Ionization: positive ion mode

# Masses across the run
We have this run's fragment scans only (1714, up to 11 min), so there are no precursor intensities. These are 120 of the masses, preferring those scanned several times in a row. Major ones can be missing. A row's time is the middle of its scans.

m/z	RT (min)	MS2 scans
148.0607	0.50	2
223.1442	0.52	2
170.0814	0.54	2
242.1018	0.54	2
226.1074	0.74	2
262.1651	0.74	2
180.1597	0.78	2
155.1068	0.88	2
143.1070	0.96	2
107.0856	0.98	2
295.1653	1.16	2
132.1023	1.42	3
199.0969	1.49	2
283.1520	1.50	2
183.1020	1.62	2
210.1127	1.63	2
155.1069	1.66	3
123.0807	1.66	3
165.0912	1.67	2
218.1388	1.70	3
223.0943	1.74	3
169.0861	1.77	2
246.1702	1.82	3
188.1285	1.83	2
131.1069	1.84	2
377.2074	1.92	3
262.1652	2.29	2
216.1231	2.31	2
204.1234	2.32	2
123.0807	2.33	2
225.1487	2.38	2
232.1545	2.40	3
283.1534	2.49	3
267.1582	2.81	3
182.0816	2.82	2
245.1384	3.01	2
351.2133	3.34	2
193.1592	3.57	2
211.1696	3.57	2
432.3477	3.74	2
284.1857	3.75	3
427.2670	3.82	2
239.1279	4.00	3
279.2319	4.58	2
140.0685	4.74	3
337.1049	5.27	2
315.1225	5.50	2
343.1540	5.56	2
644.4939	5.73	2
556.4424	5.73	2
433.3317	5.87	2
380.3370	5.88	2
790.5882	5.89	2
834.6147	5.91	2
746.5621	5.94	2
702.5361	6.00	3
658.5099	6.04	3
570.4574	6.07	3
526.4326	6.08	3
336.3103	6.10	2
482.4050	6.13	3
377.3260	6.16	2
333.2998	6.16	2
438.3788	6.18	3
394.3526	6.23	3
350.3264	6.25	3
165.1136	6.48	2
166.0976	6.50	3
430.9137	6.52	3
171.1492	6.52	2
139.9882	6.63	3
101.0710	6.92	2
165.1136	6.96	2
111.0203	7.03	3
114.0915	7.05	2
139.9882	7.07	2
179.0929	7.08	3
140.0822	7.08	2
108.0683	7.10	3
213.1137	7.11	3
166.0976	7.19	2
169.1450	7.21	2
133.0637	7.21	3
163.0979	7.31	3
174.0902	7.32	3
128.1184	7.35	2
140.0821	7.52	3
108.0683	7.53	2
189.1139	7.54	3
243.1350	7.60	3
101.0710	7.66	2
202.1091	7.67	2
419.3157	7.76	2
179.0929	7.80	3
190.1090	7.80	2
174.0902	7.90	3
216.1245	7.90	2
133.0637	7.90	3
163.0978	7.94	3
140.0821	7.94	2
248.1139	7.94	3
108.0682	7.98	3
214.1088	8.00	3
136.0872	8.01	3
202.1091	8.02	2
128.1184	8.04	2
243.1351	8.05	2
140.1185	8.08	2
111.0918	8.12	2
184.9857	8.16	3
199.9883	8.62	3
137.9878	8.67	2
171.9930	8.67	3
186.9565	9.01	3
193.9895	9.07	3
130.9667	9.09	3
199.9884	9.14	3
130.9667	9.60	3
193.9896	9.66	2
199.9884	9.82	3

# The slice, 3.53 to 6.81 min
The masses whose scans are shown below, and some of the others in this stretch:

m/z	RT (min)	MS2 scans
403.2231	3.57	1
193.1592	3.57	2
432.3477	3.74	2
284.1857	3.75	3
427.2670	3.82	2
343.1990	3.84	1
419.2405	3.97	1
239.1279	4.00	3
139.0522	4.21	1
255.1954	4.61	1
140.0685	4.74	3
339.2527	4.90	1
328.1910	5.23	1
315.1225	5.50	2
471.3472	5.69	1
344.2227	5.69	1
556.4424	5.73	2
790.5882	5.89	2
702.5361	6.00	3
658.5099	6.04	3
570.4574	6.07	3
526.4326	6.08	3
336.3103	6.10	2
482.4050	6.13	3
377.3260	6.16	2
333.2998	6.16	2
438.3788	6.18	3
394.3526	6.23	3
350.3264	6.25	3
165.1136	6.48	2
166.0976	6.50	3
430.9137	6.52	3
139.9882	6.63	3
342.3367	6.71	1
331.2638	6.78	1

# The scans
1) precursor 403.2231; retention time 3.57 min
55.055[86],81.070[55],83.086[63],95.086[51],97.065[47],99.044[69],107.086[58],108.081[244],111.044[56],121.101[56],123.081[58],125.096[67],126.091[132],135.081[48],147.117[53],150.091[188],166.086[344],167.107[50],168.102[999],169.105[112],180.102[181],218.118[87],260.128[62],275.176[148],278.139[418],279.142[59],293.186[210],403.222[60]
Formula candidates: C22H31N2O5+ 0.70. The first would be C22H30N2O5 as [M+H]+. Assuming C22H31N2O5+: assigned product ions: 293.186 C16H25N2O3+, 278.139 C15H20NO4+, 275.176 C16H23N2O2+, 260.128 C15H18NO3+, 218.118 C13H16NO2+, 180.102 C10H14NO2+, 168.102 C9H14NO2+, 167.107 C10H15O2+, 166.086 C9H12NO2+, 150.091 C9H12NO+, 147.117 C11H15+, 135.081 C9H11O+, 126.091 C7H12NO+, 125.096 C8H13O+, 123.081 C8H11O+, 121.101 C9H13+, 111.044 C6H7O2+, 108.081 C7H10N+, 107.086 C8H11+, 99.044 C5H7O2+, 97.065 C6H9O+, 95.086 C7H11+, 83.086 C6H11+, 81.070 C6H9+, 55.055 C4H7+.

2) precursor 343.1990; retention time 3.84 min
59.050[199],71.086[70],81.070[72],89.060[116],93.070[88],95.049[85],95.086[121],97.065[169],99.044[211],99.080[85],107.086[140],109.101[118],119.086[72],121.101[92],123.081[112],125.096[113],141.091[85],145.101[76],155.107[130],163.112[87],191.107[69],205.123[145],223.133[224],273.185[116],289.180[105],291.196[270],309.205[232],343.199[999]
Best ion formula, uncertain: C18H28N2NaO3+. This ion alone may not settle the call.
Peaks:
- m/z 59.050 C3H7O+
- m/z 71.086 C5H11+
- m/z 81.070 C6H9+
- m/z 93.070 C7H9+
- m/z 95.049 C6H7O+
- m/z 95.086 C7H11+
- m/z 97.065 C6H9O+
- m/z 99.044 C5H7O2+
- m/z 99.080 C6H11O+
- m/z 107.086 C8H11+
- m/z 109.101 C8H13+
- m/z 119.086 C9H11+
- m/z 121.101 C9H13+
- m/z 123.081 C8H11O+
- m/z 125.096 C8H13O+
- m/z 141.091 C8H13O2+
- m/z 145.101 C11H13+
- m/z 155.107 C9H15O2+
- m/z 163.112 C11H15O+
- m/z 191.107 C12H15O2+
- m/z 205.123 C13H17O2+
- m/z 223.133 C13H19O3+
- m/z 273.185 C18H25O2+ loss of H3N2NaO
- m/z 289.180 C18H25O3+ loss of H3N2Na
- m/z 291.196 C18H27O3+ loss of HN2Na
- m/z 343.199 C18H28N2NaO3+ (precursor)

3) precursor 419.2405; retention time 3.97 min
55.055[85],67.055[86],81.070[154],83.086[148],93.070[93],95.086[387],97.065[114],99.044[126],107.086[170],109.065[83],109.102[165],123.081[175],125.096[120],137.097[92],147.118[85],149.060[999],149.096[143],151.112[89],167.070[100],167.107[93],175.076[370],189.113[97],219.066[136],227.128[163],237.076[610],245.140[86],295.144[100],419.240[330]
By mass alone: 167.107 C10H15O2+, 151.112 C10H15O+, 149.096 C10H13O+, 147.118 C11H15+, 137.097 C9H13O+, 125.096 C8H13O+, 123.081 C8H11O+, 109.102 C8H13+, 109.065 C7H9O+, 107.086 C8H11+, 99.044 C5H7O2+, 97.065 C6H9O+, 95.086 C7H11+, 93.070 C7H9+, 83.086 C6H11+, 81.070 C6H9+, 67.055 C5H7+, 55.055 C4H7+.

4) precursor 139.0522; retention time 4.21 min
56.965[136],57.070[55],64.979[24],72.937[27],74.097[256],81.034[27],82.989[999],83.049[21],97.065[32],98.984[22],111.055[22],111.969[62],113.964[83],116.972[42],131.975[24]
Tentatively diethyl phosphonate, CCO[PH](=O)OCC (C4H11O3P, [M+H]+).
Peaks:
- m/z 57.070 C4H9+ loss of H3O3P
- m/z 82.989 H4O3P+ loss of C4H8
Structure candidates for C4H11O3P [M+H]+, most likely first:
- diethyl phosphonate, CCO[PH](=O)OCC, p=0.52
- none of these, p=0.48

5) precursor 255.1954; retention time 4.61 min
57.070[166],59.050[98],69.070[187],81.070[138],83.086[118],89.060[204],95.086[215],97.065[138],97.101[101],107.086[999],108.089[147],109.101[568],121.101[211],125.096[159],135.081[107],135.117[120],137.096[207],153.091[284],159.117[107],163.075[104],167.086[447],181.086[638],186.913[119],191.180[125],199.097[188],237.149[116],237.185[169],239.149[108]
C15H27O3+; most likely C15H26O3 as [M+H]+. No structure assigned.
Peaks:
- m/z 57.070 C4H9+
- m/z 59.050 C3H7O+
- m/z 69.070 C5H9+
- m/z 81.070 C6H9+
- m/z 83.086 C6H11+
- m/z 95.086 C7H11+
- m/z 97.065 C6H9O+
- m/z 97.101 C7H13+
- m/z 107.086 C8H11+
- m/z 109.101 C8H13+
- m/z 121.101 C9H13+
- m/z 125.096 C8H13O+
- m/z 135.081 C9H11O+
- m/z 135.117 C10H15+
- m/z 137.096 C9H13O+
- m/z 153.091 C9H13O2+
- m/z 159.117 C12H15+
- m/z 191.180 C14H23+ loss of CH2O2 + H2O
- m/z 237.185 C15H25O2+ loss of H2O

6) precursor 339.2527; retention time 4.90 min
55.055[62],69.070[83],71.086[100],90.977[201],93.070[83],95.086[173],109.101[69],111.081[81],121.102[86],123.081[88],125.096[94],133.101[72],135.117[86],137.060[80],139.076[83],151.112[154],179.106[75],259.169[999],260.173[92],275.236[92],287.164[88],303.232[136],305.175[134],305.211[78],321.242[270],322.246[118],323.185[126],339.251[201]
C20H35O4+; most likely C20H34O4 as [M+H]+. No structure assigned.
Peaks:
- m/z 55.055 C4H7+
- m/z 69.070 C5H9+
- m/z 71.086 C5H11+
- m/z 93.070 C7H9+
- m/z 95.086 C7H11+
- m/z 109.101 C8H13+
- m/z 111.081 C7H11O+
- m/z 121.102 C9H13+
- m/z 123.081 C8H11O+
- m/z 125.096 C8H13O+
- m/z 133.101 C10H13+
- m/z 135.117 C10H15+
- m/z 137.060 C8H9O2+
- m/z 139.076 C8H11O2+
- m/z 151.112 C10H15O+
- m/z 179.106 C11H15O2+
- m/z 259.169 C17H23O2+
- m/z 303.232 C20H31O2+ loss of 2 H2O
- m/z 305.211 C19H29O3+
- m/z 321.242 C20H33O3+ loss of H2O
- m/z 339.251 C20H35O4+ (precursor)

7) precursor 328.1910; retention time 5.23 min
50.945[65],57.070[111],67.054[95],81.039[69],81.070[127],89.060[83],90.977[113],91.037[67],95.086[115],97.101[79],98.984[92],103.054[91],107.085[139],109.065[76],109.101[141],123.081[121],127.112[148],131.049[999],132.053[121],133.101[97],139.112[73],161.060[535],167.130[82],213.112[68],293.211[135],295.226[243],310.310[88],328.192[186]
Best ion formula, uncertain: C20H26NO3+.
Peaks:
- m/z 57.070 C4H9+
- m/z 67.054 C5H7+
- m/z 81.070 C6H9+
- m/z 95.086 C7H11+
- m/z 97.101 C7H13+
- m/z 103.054 C8H7+
- m/z 107.085 C8H11+
- m/z 109.065 C7H9O+
- m/z 109.101 C8H13+
- m/z 123.081 C8H11O+
- m/z 127.112 C8H15O+
- m/z 131.049 C9H7O+
- m/z 133.101 C10H13+
- m/z 139.112 C9H15O+
- m/z 161.060 C10H9O2+
- m/z 328.192 C20H26NO3+ (precursor)

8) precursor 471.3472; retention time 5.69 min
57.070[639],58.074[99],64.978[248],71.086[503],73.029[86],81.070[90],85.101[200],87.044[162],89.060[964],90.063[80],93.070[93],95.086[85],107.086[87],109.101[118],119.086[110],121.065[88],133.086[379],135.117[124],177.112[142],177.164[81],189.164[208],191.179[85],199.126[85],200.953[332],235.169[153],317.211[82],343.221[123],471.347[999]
The ion is C30H47O4+.
Peaks:
- m/z 57.070 C4H9+
- m/z 71.086 C5H11+
- m/z 73.029 C3H5O2+
- m/z 81.070 C6H9+
- m/z 85.101 C6H13+
- m/z 87.044 C4H7O2+
- m/z 93.070 C7H9+
- m/z 95.086 C7H11+
- m/z 107.086 C8H11+
- m/z 109.101 C8H13+
- m/z 119.086 C9H11+
- m/z 121.065 C8H9O+
- m/z 135.117 C10H15+
- m/z 177.164 C13H21+
- m/z 189.164 C14H21+
- m/z 191.179 C14H23+
- m/z 235.169 C15H23O2+
- m/z 317.211 C20H29O3+
- m/z 471.347 C30H47O4+ (precursor)
Structure candidates for C30H46O4 [M+H]+, most likely first:
- enoxolone, CC1(C(=O)O)CCC2(C)CCC3(C)C(=CC(=O)C4C5(C)CCC(O)C(C)(C)C5CCC43C)C2C1, p=0.11
- Koetjapic acid, C=C(C)C1CCC2(C)C(CC=C3C4CC(C)(C(=O)O)CCC4(C)CCC32C)C1(C)CCC(=O)O, p=0.09
- C=C(C)C1CCC2(C(=O)O)CCC3(C)C(CCC4C(C)(CCC(=O)O)C(C(=C)C)CCC43C)C12, p=0.06
- none of these, p=0.74

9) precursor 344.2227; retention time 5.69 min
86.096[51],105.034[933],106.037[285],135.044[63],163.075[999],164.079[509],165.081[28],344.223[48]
Best ion formula, uncertain: C21H30NO3+. This scan alone may not settle the call.
Peaks:
- m/z 86.096 C5H12N+
- m/z 105.034 C7H5O+
- m/z 135.044 C8H7O2+
- m/z 163.075 C10H11O2+
- m/z 344.223 C21H30NO3+ (precursor)

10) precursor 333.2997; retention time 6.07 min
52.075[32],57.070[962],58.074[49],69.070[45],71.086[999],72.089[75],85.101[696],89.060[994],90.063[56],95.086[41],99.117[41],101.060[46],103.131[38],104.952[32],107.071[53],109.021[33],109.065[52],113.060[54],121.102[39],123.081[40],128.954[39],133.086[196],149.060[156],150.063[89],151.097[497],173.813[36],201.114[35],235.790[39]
The ion is C19H41O4+.
Peaks:
- m/z 57.070 C4H9+
- m/z 69.070 C5H9+
- m/z 71.086 C5H11+
- m/z 85.101 C6H13+
- m/z 95.086 C7H11+
- m/z 99.117 C7H15+
- m/z 101.060 C5H9O2+
- m/z 107.071 C4H11O3+
- m/z 109.065 C7H9O+
- m/z 113.060 C6H9O2+
- m/z 123.081 C8H11O+
- m/z 151.097 C6H15O4+

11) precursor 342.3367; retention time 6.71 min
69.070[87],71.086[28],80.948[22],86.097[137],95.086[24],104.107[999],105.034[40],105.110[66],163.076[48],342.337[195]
C21H44NO2+; most likely C21H43NO2 as [M+H]+. No structure assigned.
Peaks:
- m/z 69.070 C5H9+
- m/z 86.097 C5H12N+
- m/z 104.107 C5H14NO+
- m/z 342.337 C21H44NO2+ (precursor)

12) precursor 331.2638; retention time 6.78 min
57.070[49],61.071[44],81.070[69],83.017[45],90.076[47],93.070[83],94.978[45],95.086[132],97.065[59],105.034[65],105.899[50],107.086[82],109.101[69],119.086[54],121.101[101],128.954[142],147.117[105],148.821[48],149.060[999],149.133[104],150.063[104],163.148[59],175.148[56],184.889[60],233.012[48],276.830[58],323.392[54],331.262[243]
Best ion formula, uncertain: C22H35O2+.
Peaks:
- m/z 57.070 C4H9+
- m/z 81.070 C6H9+
- m/z 93.070 C7H9+
- m/z 95.086 C7H11+
- m/z 97.065 C6H9O+
- m/z 105.034 C7H5O+
- m/z 107.086 C8H11+
- m/z 109.101 C8H13+
- m/z 119.086 C9H11+
- m/z 121.101 C9H13+
- m/z 147.117 C11H15+
- m/z 149.060 C9H9O2+
- m/z 149.133 C11H17+
- m/z 163.148 C12H19+
- m/z 175.148 C13H19+
- m/z 331.262 C22H35O2+ (precursor)

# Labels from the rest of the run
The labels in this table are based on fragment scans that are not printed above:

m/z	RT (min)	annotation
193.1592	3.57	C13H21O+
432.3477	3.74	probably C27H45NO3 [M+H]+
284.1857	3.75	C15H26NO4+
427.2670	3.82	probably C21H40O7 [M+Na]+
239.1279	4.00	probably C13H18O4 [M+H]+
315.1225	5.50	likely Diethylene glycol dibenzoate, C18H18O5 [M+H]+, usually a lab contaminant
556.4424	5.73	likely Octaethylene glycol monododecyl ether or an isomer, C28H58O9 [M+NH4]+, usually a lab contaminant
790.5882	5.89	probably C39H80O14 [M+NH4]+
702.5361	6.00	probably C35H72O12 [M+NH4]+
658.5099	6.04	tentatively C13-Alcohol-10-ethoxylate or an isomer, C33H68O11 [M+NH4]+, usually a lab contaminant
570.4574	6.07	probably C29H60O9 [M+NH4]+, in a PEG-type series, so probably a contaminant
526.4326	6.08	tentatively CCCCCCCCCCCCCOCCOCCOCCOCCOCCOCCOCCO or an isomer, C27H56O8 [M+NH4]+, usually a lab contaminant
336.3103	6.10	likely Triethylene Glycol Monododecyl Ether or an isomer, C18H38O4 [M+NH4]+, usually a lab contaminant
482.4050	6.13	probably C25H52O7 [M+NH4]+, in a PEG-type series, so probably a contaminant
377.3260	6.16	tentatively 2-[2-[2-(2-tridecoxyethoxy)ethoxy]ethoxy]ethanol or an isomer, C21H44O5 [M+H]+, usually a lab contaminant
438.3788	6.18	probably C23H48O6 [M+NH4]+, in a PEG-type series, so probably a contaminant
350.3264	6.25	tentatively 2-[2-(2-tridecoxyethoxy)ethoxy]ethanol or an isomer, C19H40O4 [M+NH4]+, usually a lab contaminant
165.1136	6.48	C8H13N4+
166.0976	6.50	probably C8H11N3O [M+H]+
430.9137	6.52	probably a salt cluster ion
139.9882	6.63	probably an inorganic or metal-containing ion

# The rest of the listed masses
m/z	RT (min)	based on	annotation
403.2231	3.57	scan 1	unknown
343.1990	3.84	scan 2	tentatively C18H28N2NaO3+
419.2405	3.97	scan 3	unknown
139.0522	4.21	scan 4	tentatively diethyl phosphonate, C4H11O3P [M+H]+, usually a lab contaminant
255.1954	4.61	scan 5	probably C15H26O3 [M+H]+
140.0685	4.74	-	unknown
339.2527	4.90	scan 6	probably C20H34O4 [M+H]+
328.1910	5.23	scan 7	tentatively C20H26NO3+
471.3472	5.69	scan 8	C30H47O4+
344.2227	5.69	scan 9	tentatively C21H30NO3+
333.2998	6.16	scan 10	C19H41O4+, in a PEG-type series, so probably a contaminant
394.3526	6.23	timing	probably [M+NH4]+ of the molecule that gives 377.3260 (C21H44O5), usually a lab contaminant
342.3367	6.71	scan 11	probably C21H43NO2 [M+H]+
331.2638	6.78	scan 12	tentatively C22H35O2+

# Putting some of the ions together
- At 6.16 min, 2 masses probably come from one molecule, tentatively 2-[2-[2-(2-tridecoxyethoxy)ethoxy]ethoxy]ethanol or an isomer (C21H44O5), usually a lab contaminant: 377.3260 [M+H]+ and 394.3526 [M+NH4]+.